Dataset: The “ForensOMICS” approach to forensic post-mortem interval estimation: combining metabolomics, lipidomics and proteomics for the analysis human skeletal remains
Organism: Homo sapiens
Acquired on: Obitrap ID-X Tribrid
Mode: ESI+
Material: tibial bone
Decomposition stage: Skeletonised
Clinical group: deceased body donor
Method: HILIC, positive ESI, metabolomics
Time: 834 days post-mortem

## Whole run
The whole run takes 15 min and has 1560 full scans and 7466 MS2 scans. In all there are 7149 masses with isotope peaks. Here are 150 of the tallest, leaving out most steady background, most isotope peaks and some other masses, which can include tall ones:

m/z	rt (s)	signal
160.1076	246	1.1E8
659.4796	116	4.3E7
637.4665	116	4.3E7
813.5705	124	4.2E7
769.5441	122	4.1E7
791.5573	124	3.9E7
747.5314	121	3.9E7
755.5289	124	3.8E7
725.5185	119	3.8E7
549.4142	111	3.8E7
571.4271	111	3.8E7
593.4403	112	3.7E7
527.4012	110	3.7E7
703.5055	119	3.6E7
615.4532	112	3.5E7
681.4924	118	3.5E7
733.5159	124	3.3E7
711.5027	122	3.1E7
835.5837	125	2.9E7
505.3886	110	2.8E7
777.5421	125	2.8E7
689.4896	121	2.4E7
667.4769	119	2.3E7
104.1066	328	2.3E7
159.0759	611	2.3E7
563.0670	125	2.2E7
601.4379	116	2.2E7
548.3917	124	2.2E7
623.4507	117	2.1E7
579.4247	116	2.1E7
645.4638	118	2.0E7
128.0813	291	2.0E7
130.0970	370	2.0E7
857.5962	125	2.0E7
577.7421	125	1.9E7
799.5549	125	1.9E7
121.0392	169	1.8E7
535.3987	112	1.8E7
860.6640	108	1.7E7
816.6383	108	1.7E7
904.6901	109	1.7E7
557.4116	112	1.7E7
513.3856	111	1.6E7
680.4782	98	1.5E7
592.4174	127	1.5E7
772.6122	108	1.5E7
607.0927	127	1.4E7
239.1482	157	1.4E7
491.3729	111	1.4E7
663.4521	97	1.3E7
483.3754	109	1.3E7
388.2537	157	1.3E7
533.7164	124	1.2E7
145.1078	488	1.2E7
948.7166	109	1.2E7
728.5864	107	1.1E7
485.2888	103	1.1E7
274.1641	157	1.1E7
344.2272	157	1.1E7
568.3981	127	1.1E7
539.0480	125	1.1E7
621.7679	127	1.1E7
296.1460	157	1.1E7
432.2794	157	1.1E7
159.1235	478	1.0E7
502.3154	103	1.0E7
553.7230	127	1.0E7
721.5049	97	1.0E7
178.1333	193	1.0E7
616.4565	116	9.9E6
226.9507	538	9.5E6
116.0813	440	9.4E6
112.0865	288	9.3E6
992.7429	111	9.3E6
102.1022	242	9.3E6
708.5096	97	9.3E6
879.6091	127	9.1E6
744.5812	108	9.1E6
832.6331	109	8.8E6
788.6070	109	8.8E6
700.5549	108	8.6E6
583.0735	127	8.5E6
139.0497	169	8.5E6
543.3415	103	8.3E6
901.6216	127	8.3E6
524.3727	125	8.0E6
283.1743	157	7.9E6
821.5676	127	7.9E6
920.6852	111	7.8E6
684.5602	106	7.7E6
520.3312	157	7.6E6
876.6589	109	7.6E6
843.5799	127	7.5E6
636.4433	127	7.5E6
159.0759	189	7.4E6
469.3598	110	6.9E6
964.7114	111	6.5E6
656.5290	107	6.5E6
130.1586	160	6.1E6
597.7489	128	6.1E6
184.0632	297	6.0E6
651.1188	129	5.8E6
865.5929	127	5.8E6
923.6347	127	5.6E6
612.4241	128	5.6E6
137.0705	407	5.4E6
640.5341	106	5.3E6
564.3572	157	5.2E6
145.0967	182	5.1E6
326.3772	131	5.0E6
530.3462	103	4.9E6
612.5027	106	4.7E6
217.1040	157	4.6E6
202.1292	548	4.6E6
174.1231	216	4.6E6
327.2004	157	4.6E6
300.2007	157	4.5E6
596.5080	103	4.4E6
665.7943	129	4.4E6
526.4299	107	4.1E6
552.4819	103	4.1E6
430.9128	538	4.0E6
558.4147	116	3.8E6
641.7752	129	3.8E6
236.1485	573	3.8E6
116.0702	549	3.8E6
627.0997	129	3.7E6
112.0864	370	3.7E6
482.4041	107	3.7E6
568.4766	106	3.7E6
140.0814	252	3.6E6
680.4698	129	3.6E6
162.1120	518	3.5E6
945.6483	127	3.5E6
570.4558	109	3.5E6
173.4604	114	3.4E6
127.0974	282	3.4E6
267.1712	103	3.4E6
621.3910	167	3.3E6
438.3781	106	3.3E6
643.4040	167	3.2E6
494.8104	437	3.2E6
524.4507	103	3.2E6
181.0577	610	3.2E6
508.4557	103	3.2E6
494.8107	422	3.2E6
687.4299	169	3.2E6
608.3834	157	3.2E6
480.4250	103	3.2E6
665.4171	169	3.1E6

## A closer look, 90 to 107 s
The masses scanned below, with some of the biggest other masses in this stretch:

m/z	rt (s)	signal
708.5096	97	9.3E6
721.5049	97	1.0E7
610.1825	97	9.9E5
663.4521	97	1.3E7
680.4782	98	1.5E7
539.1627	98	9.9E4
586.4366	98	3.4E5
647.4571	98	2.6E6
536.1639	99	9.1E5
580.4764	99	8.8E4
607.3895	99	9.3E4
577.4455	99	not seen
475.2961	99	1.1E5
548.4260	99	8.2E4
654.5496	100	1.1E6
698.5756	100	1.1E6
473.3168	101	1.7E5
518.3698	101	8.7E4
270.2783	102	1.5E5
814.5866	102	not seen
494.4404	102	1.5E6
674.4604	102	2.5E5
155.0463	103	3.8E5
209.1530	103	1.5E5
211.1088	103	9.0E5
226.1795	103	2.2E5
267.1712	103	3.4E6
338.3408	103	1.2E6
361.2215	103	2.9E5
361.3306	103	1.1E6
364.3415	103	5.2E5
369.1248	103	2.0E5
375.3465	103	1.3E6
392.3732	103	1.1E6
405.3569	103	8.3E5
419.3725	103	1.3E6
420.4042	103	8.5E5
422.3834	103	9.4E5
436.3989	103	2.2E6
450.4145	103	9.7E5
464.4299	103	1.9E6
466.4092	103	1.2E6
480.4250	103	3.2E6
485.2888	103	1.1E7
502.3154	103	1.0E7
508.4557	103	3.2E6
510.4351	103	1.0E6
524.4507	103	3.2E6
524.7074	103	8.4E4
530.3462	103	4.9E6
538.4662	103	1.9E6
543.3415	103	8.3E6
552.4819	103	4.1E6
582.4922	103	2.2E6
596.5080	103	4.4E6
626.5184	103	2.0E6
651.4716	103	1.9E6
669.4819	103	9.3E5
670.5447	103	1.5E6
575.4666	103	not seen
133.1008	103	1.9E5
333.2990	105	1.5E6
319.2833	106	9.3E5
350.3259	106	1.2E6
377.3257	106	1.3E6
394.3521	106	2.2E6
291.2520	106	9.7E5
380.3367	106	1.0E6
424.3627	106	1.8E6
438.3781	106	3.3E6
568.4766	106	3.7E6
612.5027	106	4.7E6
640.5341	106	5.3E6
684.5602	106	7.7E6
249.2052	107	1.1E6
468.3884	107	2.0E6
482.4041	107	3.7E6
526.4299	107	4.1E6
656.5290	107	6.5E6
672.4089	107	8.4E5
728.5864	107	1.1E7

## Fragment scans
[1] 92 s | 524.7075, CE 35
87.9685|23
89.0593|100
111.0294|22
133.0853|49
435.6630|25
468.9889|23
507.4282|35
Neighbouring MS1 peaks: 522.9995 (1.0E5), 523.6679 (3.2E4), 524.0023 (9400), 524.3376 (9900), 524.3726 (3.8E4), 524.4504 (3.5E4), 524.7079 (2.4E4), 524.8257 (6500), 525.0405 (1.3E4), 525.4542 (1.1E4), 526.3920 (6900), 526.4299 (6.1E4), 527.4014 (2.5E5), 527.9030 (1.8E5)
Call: No confident formula. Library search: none. The spectrum may be mixed.

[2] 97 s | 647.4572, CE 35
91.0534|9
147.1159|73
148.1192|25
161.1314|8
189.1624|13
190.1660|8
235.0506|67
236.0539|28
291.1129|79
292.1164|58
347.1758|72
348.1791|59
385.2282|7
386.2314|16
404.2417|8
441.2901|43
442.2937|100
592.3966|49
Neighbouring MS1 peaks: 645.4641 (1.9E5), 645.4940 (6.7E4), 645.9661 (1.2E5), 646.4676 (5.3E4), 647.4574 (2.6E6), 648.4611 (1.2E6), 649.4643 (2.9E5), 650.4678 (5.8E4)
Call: Best ion formula, uncertain: C42H64O3P+. (p = 0.56).
Fragment ions: 91.0534 C7H7+ | 147.1159 C11H15+ | 161.1314 C12H17+ | 189.1624 C14H21+ | 235.0506 C12H12O3P+ | 291.1129 C16H20O3P+ | 347.1758 C20H28O3P+

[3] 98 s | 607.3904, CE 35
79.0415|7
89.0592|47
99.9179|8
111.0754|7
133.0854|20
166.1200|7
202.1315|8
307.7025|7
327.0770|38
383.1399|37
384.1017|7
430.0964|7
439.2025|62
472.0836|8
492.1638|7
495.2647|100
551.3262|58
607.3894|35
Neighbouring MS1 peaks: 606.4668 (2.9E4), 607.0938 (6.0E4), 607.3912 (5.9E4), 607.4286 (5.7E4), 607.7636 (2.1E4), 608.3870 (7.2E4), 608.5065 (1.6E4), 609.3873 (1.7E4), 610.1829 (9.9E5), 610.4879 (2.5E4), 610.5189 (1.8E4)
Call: Best ion formula, uncertain: C38H56O4P+. (p = 0.53) The spectrum may be mixed.
Fragment ions: 327.0770 C18H16O4P+ | 383.1399 C22H24O4P+ | 439.2025 C26H32O4P+ | 495.2647 C30H40O4P+ | 551.3262 C34H48O4P+ loss of C4H8 | 607.3894 precursor

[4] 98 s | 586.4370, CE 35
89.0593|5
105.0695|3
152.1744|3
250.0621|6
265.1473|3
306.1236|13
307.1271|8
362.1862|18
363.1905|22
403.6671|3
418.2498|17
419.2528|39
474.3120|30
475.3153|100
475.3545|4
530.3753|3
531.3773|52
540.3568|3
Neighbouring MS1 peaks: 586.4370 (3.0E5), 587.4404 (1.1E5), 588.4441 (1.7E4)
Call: Best ion formula, uncertain: C36H61NO3P+. This scan alone may not settle the call. Some main peaks are unassigned, so the spectrum may be mixed.

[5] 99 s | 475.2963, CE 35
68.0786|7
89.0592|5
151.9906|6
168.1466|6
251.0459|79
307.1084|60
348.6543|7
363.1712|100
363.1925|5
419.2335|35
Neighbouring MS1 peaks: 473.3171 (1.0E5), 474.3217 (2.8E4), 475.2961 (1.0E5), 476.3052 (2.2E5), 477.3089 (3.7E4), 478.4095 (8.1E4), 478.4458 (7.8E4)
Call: [M+H]+ of C28H43O4P; best candidate, uncertain: bis(2,4-ditert-butylphenyl) hydrogen phosphate, CC(C)(C)c1ccc(OP(=O)(O)Oc2ccc(C(C)(C)C)cc2C(C)(C)C)c(C(C)(C)C)c1. (p = 0.59).
Fragment ions: 251.0459 C12H12O4P+ | 307.1084 C16H20O4P+ | 363.1712 C20H28O4P+ | 419.2335 C24H36O4P+ loss of C4H8
Chance of each structure for C28H43O4P [M+H]+: 0.59 bis(2,4-ditert-butylphenyl) hydrogen phosphate, CC(C)(C)c1ccc(OP(=O)(O)Oc2ccc(C(C)(C)C)cc2C(C)(C)C)c(C(C)(C)C)c1 | 0.41 not listed

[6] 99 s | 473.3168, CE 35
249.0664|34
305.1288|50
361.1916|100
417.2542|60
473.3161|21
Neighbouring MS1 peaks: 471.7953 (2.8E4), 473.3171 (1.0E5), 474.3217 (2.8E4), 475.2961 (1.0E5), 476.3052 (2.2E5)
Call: Likely formula C29H45O3P ([M+H]+, ion C29H46O3P+). (p = 0.92).
Fragment ions: 249.0664 C13H14O3P+ | 305.1288 C17H22O3P+ | 361.1916 C21H30O3P+ | 417.2542 C25H38O3P+ loss of C4H8 | 473.3161 precursor
Chance of each structure for C29H45O3P [M+H]+: 0.25 CC(C)(C)c1ccc(OP(C)(=O)Oc2ccc(C(C)(C)C)cc2C(C)(C)C)c(C(C)(C)C)c1 | 0.14 bis(2,4-ditert-butylphenyl) methyl phosphite, COP(Oc1ccc(C(C)(C)C)cc1C(C)(C)C)Oc1ccc(C(C)(C)C)cc1C(C)(C)C | 0.11 Cc1cc(C(C)(C)C)c(OP(O)Oc2ccc(C(C)(C)C)cc2C(C)(C)C)c(C(C)(C)C)c1 | 0.50 not listed

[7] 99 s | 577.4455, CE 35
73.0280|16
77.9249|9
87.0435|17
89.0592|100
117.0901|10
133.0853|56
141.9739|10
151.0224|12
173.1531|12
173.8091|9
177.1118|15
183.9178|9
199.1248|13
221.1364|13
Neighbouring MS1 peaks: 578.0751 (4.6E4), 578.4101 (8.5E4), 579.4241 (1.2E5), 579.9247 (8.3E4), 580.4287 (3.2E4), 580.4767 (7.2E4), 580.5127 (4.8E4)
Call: No confident formula. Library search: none.

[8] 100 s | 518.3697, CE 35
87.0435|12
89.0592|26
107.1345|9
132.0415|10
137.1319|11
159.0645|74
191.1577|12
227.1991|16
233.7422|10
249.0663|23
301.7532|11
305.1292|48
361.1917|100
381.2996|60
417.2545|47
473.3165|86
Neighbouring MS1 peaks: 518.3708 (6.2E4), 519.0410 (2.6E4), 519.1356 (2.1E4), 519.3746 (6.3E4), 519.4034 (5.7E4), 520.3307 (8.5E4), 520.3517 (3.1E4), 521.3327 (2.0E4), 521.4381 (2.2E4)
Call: No confident formula. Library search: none.

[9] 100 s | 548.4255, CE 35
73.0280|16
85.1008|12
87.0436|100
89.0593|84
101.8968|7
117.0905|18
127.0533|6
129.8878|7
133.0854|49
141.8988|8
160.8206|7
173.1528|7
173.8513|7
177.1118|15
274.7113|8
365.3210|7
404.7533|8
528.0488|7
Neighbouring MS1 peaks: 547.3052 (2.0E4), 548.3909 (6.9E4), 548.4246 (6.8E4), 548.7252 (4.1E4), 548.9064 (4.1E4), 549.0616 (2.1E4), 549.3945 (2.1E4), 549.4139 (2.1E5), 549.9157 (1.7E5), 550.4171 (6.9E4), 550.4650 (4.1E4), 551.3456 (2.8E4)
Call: No confident formula. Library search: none. The spectrum may be mixed.

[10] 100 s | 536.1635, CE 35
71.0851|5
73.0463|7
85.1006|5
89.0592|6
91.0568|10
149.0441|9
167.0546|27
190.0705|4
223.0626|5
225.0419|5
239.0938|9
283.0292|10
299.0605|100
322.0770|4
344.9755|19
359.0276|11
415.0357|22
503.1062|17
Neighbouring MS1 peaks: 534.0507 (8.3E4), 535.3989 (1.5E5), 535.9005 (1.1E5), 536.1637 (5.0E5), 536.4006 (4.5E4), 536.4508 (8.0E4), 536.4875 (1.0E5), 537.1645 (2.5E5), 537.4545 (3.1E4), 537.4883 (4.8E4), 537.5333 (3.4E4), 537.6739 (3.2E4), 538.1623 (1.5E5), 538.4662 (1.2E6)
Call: Reads as siloxane background ion. (p = 0.95)

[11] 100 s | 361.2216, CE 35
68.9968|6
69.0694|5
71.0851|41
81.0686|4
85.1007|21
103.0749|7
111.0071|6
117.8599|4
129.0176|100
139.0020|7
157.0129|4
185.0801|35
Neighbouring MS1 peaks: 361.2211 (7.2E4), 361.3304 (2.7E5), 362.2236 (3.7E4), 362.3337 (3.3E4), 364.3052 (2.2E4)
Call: No confident formula. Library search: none. The spectrum may be mixed.

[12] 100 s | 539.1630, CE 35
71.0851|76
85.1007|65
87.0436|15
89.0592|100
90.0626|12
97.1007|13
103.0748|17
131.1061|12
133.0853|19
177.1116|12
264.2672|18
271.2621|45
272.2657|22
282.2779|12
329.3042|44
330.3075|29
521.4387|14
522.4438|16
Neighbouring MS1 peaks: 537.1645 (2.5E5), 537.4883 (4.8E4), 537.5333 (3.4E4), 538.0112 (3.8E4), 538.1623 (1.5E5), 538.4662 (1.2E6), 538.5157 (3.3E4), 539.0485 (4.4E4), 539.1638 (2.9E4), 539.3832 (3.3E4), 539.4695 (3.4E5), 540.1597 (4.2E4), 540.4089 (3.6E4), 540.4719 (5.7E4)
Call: No confident formula. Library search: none. The spectrum may be mixed.

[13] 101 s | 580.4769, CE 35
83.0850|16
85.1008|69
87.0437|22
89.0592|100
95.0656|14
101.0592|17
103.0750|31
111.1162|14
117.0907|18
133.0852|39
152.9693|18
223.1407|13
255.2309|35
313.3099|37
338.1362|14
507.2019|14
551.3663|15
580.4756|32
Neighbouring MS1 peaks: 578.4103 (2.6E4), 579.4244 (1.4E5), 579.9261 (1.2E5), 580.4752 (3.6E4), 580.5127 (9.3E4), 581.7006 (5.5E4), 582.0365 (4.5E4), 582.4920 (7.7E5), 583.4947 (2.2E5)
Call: Best ion formula, uncertain: C31H66NO8+. (p = 0.87) The spectrum may be mixed.
Fragment ions: 83.0850 C6H11+ | 85.1008 C6H13+ | 87.0437 C4H7O2+ | 101.0592 C5H9O2+ | 103.0750 C5H11O2+ | 111.1162 C8H15+ | 117.0907 C6H13O2+ | 255.2309 C16H31O2+ | 580.4756 precursor
Chance of each structure for C31H62O8 [M+NH4]+: 0.08 CCCCCCCCCCCCCCCCOCCOCCOCCOCCOCCOCCOCC1CO1 (in silico) | 0.07 CCCCCCCCCCCCCCCCOCCOCCOCC1COCCOCCOCCOCCO1 (in silico) | 0.85 not listed

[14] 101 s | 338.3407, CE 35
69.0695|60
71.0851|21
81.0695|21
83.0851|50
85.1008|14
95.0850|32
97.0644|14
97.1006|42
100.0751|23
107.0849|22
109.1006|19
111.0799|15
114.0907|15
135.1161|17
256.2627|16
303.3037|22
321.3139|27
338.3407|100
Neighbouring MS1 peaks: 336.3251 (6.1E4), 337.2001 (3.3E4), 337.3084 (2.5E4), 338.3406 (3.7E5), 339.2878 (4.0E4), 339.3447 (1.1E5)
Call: Likely formula C22H43NO ([M+H]+, ion C22H44NO+). (p = 0.93).
Fragment ions: 69.0695 C5H9+ | 71.0851 C5H11+ | 81.0695 C6H9+ | 83.0851 C6H11+ | 85.1008 C6H13+ | 95.0850 C7H11+ | 97.0644 C6H9O+ | 97.1006 C7H13+ | 100.0751 C5H10NO+ | 107.0849 C8H11+ | 109.1006 C8H13+ | 111.0799 C7H11O+ | 114.0907 C6H12NO+ | 135.1161 C10H15+ | 256.2627 C16H34NO+ loss of C6H10 | 303.3037 C22H39+ loss of H2O + NH3 | 321.3139 C22H41O+ loss of NH3 | 338.3407 precursor

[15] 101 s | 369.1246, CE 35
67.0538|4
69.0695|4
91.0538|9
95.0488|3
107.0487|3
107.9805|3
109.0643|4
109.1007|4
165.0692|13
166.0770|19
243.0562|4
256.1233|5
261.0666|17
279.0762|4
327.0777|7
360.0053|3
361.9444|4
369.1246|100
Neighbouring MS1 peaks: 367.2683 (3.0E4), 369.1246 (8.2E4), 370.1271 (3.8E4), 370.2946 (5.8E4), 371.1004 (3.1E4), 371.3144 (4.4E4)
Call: Likely formula C21H21O4P ([M+H]+, ion C21H22O4P+). (p = 0.95).
Fragment ions: 67.0538 C5H7+ | 69.0695 C5H9+ | 91.0538 C7H7+ | 95.0488 C6H7O+ | 107.0487 C7H7O+ | 109.0643 C7H9O+ | 109.1007 C8H13+ | 165.0692 C13H9+ | 166.0770 C13H10+• | 256.1233 C20H16+• | 261.0666 C14H14O3P+ | 279.0762 C14H16O4P+ loss of C7H6 | 369.1246 precursor

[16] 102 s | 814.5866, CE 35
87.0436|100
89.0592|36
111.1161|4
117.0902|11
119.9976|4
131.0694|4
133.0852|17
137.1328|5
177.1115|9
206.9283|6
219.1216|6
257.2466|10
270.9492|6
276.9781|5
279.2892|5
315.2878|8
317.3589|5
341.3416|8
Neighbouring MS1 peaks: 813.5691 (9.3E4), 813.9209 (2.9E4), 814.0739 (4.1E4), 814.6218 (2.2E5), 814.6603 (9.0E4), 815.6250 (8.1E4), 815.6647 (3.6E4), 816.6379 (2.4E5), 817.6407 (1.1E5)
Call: No confident formula. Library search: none.

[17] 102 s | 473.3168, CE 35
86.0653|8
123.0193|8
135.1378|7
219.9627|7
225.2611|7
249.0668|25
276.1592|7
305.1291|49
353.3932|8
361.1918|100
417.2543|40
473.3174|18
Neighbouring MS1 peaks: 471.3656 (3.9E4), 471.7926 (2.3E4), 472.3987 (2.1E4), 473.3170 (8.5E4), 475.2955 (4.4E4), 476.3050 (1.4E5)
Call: Likely formula C29H45O3P ([M+H]+, ion C29H46O3P+). (p = 0.90).
Fragment ions: 123.0193 C3H8O3P+ | 249.0668 C13H14O3P+ | 305.1291 C17H22O3P+ | 361.1918 C21H30O3P+ | 417.2543 C25H38O3P+ loss of C4H8 | 473.3174 precursor
Chance of each structure for C29H45O3P [M+H]+: 0.25 CC(C)(C)c1ccc(OP(C)(=O)Oc2ccc(C(C)(C)C)cc2C(C)(C)C)c(C(C)(C)C)c1 | 0.14 bis(2,4-ditert-butylphenyl) methyl phosphite, COP(Oc1ccc(C(C)(C)C)cc1C(C)(C)C)Oc1ccc(C(C)(C)C)cc1C(C)(C)C | 0.11 Cc1cc(C(C)(C)C)c(OP(O)Oc2ccc(C(C)(C)C)cc2C(C)(C)C)c(C(C)(C)C)c1 | 0.50 not listed

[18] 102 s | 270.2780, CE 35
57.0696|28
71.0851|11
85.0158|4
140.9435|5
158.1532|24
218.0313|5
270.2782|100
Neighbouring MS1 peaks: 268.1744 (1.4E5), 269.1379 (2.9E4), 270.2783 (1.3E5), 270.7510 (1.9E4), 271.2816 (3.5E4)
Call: Likely formula C17H35NO ([M+H]+, ion C17H36NO+). (p = 0.96).
Fragment ions: 57.0696 C4H9+ | 71.0851 C5H11+ | 158.1532 C9H20NO+ | 270.2782 precursor
Chance of each structure for C17H35NO [M+H]+: 0.28 N,N-bis(2-ethylhexyl)formamide, CCCCC(CC)CN(C=O)CC(CC)CCCC | 0.06 N,N-dioctylformamide, CCCCCCCCN(C=O)CCCCCCCC | 0.04 N-octylnonanamide, CCCCCCCCNC(=O)CCCCCCCC | 0.62 not listed

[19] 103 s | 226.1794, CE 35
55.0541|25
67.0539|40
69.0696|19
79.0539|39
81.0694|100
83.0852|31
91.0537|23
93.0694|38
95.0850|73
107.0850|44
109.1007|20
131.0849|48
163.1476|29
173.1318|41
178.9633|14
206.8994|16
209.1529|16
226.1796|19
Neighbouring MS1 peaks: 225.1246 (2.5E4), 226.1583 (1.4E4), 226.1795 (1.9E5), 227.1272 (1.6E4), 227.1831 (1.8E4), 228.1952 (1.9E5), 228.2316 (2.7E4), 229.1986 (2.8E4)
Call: The ion is C13H24NO2+. (p = 1.00).
Fragment ions: 55.0541 C4H7+ | 67.0539 C5H7+ | 69.0696 C5H9+ | 79.0539 C6H7+ | 81.0694 C6H9+ | 83.0852 C6H11+ | 91.0537 C7H7+ | 93.0694 C7H9+ | 95.0850 C7H11+ | 107.0850 C8H11+ | 109.1007 C8H13+ | 131.0849 C10H11+ | 163.1476 C12H19+ loss of CH5NO2 | 173.1318 C13H17+ loss of 2 H2O + NH3 | 209.1529 C13H21O2+ loss of NH3 | 226.1796 precursor

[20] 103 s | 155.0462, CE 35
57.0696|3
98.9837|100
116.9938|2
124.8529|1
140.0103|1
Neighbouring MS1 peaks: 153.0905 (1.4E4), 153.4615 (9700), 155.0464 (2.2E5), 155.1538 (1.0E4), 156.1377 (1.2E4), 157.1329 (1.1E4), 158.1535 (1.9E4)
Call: Likely formula C4H11O4P ([M+H]+, ion C4H12O4P+). (p = 0.87).
Fragment ions: 98.9837 H4O4P+ loss of C4H8

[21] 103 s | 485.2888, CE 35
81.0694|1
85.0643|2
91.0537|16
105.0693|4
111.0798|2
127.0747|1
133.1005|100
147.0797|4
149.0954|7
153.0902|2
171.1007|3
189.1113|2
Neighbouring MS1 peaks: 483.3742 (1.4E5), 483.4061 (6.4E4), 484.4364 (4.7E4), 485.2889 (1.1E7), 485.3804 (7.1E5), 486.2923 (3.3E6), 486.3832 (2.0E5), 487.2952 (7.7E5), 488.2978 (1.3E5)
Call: [M+H]+ of C29H40O6; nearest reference CCCc1ccc(C2OC(C(O)CO)C3OC(c4ccc(CCC)cc4)OC(CCC)C3O2)cc1, or a close isomer.
Fragment ions: 91.0537 C7H7+ | 105.0693 C8H9+ | 111.0798 C7H11O+ | 133.1005 C10H13+ | 147.0797 C10H11O+ | 149.0954 C10H13O+ | 153.0902 C9H13O2+

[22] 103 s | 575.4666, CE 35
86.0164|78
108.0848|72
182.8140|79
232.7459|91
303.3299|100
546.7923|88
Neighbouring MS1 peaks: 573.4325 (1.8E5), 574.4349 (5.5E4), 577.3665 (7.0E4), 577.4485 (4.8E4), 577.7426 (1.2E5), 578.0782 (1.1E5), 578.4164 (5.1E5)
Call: Best ion formula, uncertain: C36H63O5+. This scan alone may not settle the call.

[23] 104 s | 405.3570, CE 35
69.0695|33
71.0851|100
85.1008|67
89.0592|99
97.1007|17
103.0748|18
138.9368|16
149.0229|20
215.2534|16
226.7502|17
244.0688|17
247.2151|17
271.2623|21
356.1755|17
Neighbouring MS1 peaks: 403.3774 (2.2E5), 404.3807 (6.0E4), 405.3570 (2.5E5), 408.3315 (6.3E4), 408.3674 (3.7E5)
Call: Tentative formulas, best first: C23H49O5+ 0.33. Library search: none.

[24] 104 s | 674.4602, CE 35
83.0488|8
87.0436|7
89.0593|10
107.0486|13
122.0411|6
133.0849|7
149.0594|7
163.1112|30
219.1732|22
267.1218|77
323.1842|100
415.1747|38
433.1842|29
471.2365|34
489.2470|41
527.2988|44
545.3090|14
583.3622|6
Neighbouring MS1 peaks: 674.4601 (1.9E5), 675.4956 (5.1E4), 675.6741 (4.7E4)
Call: [M+NH4]+ of C39H60O8; best candidate, uncertain: CC(C)(C)c1cc(CCC(=O)OCC(CO)(CO)COC(=O)CCc2cc(C(C)(C)C)c(O)c(C(C)(C)C)c2)cc(C(C)(C)C)c1O. (p = 0.58).
Fragment ions: 83.0488 C5H7O+ | 87.0436 C4H7O2+ | 107.0486 C7H7O+ | 149.0594 C9H9O2+ | 163.1112 C11H15O+ | 219.1732 C15H23O+ | 267.1218 C14H19O5+ | 323.1842 C18H27O5+ | 433.1842 C23H29O8+ | 489.2470 C27H37O8+ | 545.3090 C31H45O8+
Chance of each structure for C39H60O8 [M+NH4]+: 0.58 CC(C)(C)c1cc(CCC(=O)OCC(CO)(CO)COC(=O)CCc2cc(C(C)(C)C)c(O)c(C(C)(C)C)c2)cc(C(C)(C)C)c1O | 0.42 not listed

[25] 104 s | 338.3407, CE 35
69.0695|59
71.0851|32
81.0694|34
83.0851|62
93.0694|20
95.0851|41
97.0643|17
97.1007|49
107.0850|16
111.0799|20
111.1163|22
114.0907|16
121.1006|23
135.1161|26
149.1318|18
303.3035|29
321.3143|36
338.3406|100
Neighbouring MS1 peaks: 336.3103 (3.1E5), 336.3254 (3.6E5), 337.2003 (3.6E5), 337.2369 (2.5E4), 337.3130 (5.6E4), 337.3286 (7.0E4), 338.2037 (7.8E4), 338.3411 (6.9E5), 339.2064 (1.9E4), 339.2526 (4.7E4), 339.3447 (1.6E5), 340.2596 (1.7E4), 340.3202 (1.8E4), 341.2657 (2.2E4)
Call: Likely formula C22H43NO ([M+H]+, ion C22H44NO+). (p = 0.94).
Fragment ions: 69.0695 C5H9+ | 71.0851 C5H11+ | 81.0694 C6H9+ | 83.0851 C6H11+ | 93.0694 C7H9+ | 95.0851 C7H11+ | 97.0643 C6H9O+ | 97.1007 C7H13+ | 107.0850 C8H11+ | 111.0799 C7H11O+ | 111.1163 C8H15+ | 114.0907 C6H12NO+ | 121.1006 C9H13+ | 135.1161 C10H15+ | 149.1318 C11H17+ | 303.3035 C22H39+ loss of H2O + NH3 | 321.3143 C22H41O+ loss of NH3 | 338.3406 precursor

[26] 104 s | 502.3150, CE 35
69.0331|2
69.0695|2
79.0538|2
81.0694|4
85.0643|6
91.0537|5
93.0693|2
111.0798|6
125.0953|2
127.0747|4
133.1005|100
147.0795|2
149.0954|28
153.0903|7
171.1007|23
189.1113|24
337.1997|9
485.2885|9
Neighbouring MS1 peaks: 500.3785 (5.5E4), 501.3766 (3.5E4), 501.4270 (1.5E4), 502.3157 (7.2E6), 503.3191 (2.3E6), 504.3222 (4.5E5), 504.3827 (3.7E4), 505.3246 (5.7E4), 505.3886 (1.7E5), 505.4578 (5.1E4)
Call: Appears at about the same time as scan 21, and the two masses fit one molecule, C29H40O6, as [M+H]+ there and [M+NH4]+ here. Level 3: C29H40O6 | [M+NH4]+ | CCCc1ccc(C2OC(C(O)CO)C3OC(c4ccc(CCC)cc4)OC(CCC)C3O2)cc1 or isomer.
Fragment ions: 79.0538 C6H7+ | 85.0643 C5H9O+ | 91.0537 C7H7+ | 133.1005 C10H13+ | 147.0795 C10H11O+ | 149.0954 C10H13O+ | 153.0903 C9H13O2+ | 171.1007 C9H15O3+ | 189.1113 C9H17O4+ | 485.2885 C29H41O6+ loss of NH3

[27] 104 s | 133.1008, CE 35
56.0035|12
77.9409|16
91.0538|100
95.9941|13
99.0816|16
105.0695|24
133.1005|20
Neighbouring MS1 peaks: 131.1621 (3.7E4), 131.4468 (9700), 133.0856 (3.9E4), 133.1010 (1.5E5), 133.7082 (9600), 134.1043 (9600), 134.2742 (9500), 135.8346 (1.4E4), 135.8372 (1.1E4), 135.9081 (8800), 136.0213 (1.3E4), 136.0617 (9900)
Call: Elutes with scan 21, which has this ion among its fragments, so it may be a piece formed before the scan. Going by this scan only: The ion is C10H13+. May be an in-source fragment. (p = 1.00).
Fragment ions: 91.0538 C7H7+ loss of C3H6 | 105.0695 C8H9+ loss of C2H4 | 133.1005 precursor

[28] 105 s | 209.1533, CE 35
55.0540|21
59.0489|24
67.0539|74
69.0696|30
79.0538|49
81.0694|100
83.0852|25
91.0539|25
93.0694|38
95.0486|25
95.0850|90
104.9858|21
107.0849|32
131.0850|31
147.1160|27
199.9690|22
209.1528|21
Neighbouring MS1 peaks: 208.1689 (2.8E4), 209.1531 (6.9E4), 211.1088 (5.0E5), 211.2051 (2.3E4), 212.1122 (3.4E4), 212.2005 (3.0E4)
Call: Appears at about the same time as scan 19, which has this ion among its fragments, so it may be a piece broken off in the ion source. Without that clue: The ion is C13H21O2+. (p = 1.00).
Fragment ions: 55.0540 C4H7+ | 59.0489 C3H7O+ | 67.0539 C5H7+ | 69.0696 C5H9+ | 79.0538 C6H7+ | 81.0694 C6H9+ | 83.0852 C6H11+ | 91.0539 C7H7+ | 93.0694 C7H9+ | 95.0486 C6H7O+ | 95.0850 C7H11+ | 107.0849 C8H11+ | 131.0850 C10H11+ | 147.1160 C11H15+ loss of C2H6O2 | 209.1528 precursor

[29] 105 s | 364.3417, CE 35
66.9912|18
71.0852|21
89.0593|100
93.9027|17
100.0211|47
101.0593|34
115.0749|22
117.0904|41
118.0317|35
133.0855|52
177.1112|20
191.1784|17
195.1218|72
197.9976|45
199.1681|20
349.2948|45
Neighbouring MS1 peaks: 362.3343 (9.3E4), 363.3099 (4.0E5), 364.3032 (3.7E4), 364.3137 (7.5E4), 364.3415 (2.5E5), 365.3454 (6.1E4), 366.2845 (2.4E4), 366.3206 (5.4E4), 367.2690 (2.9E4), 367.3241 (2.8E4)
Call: [M+NH4]+ of C20H42O4; a weak lead is 2-[2-(2-tetradecoxyethoxy)ethoxy]ethanol, CCCCCCCCCCCCCCOCCOCCOCCO or something close to it. Another ion of the same compound would help confirm this. (p = 0.51).
Fragment ions: 71.0852 C5H11+ | 101.0593 C5H9O2+ | 115.0749 C6H11O2+ | 117.0904 C6H13O2+ | 191.1784 C14H23+ | 199.1681 C12H23O2+

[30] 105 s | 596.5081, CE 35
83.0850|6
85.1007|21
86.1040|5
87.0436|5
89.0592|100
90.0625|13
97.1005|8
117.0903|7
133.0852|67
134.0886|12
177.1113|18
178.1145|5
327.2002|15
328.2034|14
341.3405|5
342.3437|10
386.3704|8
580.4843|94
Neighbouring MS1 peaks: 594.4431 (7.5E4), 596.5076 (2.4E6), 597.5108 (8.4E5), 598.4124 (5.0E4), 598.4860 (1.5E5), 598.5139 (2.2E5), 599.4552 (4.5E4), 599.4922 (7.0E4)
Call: [M+NH4]+ of C32H66O8; a weak lead is CCCCCCCCCCCCCCCCCCOCCOCCOCCOCCOCCOCCOCCO or something close to it. (p = 0.51).
Fragment ions: 83.0850 C6H11+ | 85.1007 C6H13+ | 87.0436 C4H7O2+ | 97.1005 C7H13+ | 117.0903 C6H13O2+ | 327.2002 C14H31O8+
Chance of each structure for C32H66O8 [M+NH4]+: 0.47 CCCCCCCCCCCCCCCCCCOCCOCCOCCOCCOCCOCCOCCO | 0.53 not listed

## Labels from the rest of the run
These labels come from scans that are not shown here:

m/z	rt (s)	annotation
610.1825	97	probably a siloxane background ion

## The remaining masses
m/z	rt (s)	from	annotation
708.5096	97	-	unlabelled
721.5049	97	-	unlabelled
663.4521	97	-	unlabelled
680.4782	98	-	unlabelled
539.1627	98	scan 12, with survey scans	probably an isotope peak of 536.1639
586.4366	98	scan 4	tentatively C36H61NO3P+ (the spectrum may be mixed)
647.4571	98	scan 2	tentatively C42H64O3P+
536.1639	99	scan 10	probably a siloxane background ion
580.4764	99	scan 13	tentatively C31H66NO8+ (the spectrum may be mixed)
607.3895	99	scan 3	tentatively C38H56O4P+ (the spectrum may be mixed)
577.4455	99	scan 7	unlabelled
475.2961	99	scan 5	tentatively bis(2,4-ditert-butylphenyl) hydrogen phosphate, C28H43O4P [M+H]+, usually a lab contaminant
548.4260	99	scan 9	unlabelled
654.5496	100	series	probably a PEG-type polymer or detergent, one of a series with steps of C2H4O
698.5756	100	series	probably a PEG-type polymer or detergent, one of a series with steps of C2H4O
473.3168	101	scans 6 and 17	probably C29H45O3P [M+H]+
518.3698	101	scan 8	unlabelled
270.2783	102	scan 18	probably C17H35NO [M+H]+
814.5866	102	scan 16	unlabelled
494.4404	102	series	probably a PEG-type polymer or detergent, one of a series with steps of C2H4O
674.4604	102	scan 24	tentatively CC(C)(C)c1cc(CCC(=O)OCC(CO)(CO)COC(=O)CCc2cc(C(C)(C)C)c(O)c(C(C)(C)C)c2)cc(C(C)(C)C)c1O, C39H60O8 [M+NH4]+, usually a lab contaminant
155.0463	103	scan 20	probably C4H11O4P [M+H]+
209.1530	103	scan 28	C13H21O2+
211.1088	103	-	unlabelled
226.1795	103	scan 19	C13H24NO2+
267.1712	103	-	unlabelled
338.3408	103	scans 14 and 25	probably C22H43NO [M+H]+
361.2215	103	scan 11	unlabelled
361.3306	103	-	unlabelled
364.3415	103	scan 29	tentatively 2-[2-(2-tetradecoxyethoxy)ethoxy]ethanol or an isomer, C20H42O4 [M+NH4]+, usually a lab contaminant
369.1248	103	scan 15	probably C21H21O4P [M+H]+
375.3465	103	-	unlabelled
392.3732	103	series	probably a PEG-type polymer or detergent, one of a series with steps of C2H4O
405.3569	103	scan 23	unlabelled
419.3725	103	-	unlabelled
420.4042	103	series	probably a PEG-type polymer or detergent, one of a series with steps of C2H4O
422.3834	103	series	probably a PEG-type polymer or detergent, one of a series with steps of C2H4O
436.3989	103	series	probably a PEG-type polymer or detergent, one of a series with steps of C2H4O
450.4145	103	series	probably a PEG-type polymer or detergent, one of a series with steps of C2H4O
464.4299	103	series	probably a PEG-type polymer or detergent, one of a series with steps of C2H4O
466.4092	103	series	probably a PEG-type polymer or detergent, one of a series with steps of C2H4O
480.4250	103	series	probably a PEG-type polymer or detergent, one of a series with steps of C2H4O
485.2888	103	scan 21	tentatively CCCc1ccc(C2OC(C(O)CO)C3OC(c4ccc(CCC)cc4)OC(CCC)C3O2)cc1 or an isomer, C29H40O6 [M+H]+
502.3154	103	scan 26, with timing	probably [M+NH4]+ of the molecule that gives 485.2888 (C29H40O6)
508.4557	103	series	probably a PEG-type polymer or detergent, one of a series with steps of C2H4O
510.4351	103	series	probably a PEG-type polymer or detergent, one of a series with steps of C2H4O
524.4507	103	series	probably a PEG-type polymer or detergent, one of a series with steps of C2H4O
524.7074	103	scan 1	unlabelled
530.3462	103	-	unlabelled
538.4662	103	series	probably a PEG-type polymer or detergent, one of a series with steps of C2H4O
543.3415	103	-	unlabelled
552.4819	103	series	probably a PEG-type polymer or detergent, one of a series with steps of C2H4O
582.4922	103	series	probably a PEG-type polymer or detergent, one of a series with steps of C2H4O
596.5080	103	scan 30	tentatively CCCCCCCCCCCCCCCCCCOCCOCCOCCOCCOCCOCCOCCO or an isomer, C32H66O8 [M+NH4]+, usually a lab contaminant
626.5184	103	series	probably a PEG-type polymer or detergent, one of a series with steps of C2H4O
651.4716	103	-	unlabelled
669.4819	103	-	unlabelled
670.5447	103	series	probably a PEG-type polymer or detergent, one of a series with steps of C2H4O
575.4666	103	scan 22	tentatively C36H63O5+ (not in the survey scan, so doubtful)
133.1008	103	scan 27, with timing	C10H13+, probably an in-source fragment of the molecule that gives 485.2888 (C29H40O6)
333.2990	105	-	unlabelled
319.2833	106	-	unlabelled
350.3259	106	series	probably a PEG-type polymer or detergent, one of a series with steps of C2H4O
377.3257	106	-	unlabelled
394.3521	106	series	probably a PEG-type polymer or detergent, one of a series with steps of C2H4O
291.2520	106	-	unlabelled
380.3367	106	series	probably a PEG-type polymer or detergent, one of a series with steps of C2H4O
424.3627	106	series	probably a PEG-type polymer or detergent, one of a series with steps of C2H4O
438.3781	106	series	probably a PEG-type polymer or detergent, one of a series with steps of C2H4O
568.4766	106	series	probably a PEG-type polymer or detergent, one of a series with steps of C2H4O
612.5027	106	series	probably a PEG-type polymer or detergent, one of a series with steps of C2H4O
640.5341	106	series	probably a PEG-type polymer or detergent, one of a series with steps of C2H4O
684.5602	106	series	probably a PEG-type polymer or detergent, one of a series with steps of C2H4O
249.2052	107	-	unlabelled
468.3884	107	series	probably a PEG-type polymer or detergent, one of a series with steps of C2H4O
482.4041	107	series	probably a PEG-type polymer or detergent, one of a series with steps of C2H4O
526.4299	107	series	probably a PEG-type polymer or detergent, one of a series with steps of C2H4O
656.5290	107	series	probably a PEG-type polymer or detergent, one of a series with steps of C2H4O
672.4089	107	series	probably a PEG-type polymer or detergent, one of a series with steps of C2H4O
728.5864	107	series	probably a PEG-type polymer or detergent, one of a series with steps of C2H4O

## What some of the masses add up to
- At 103 s, 3 masses probably come from one molecule, tentatively CCCc1ccc(C2OC(C(O)CO)C3OC(c4ccc(CCC)cc4)OC(CCC)C3O2)cc1 or an isomer (C29H40O6): 485.2888 [M+H]+, 502.3154 [M+NH4]+ and 133.1008 fragment.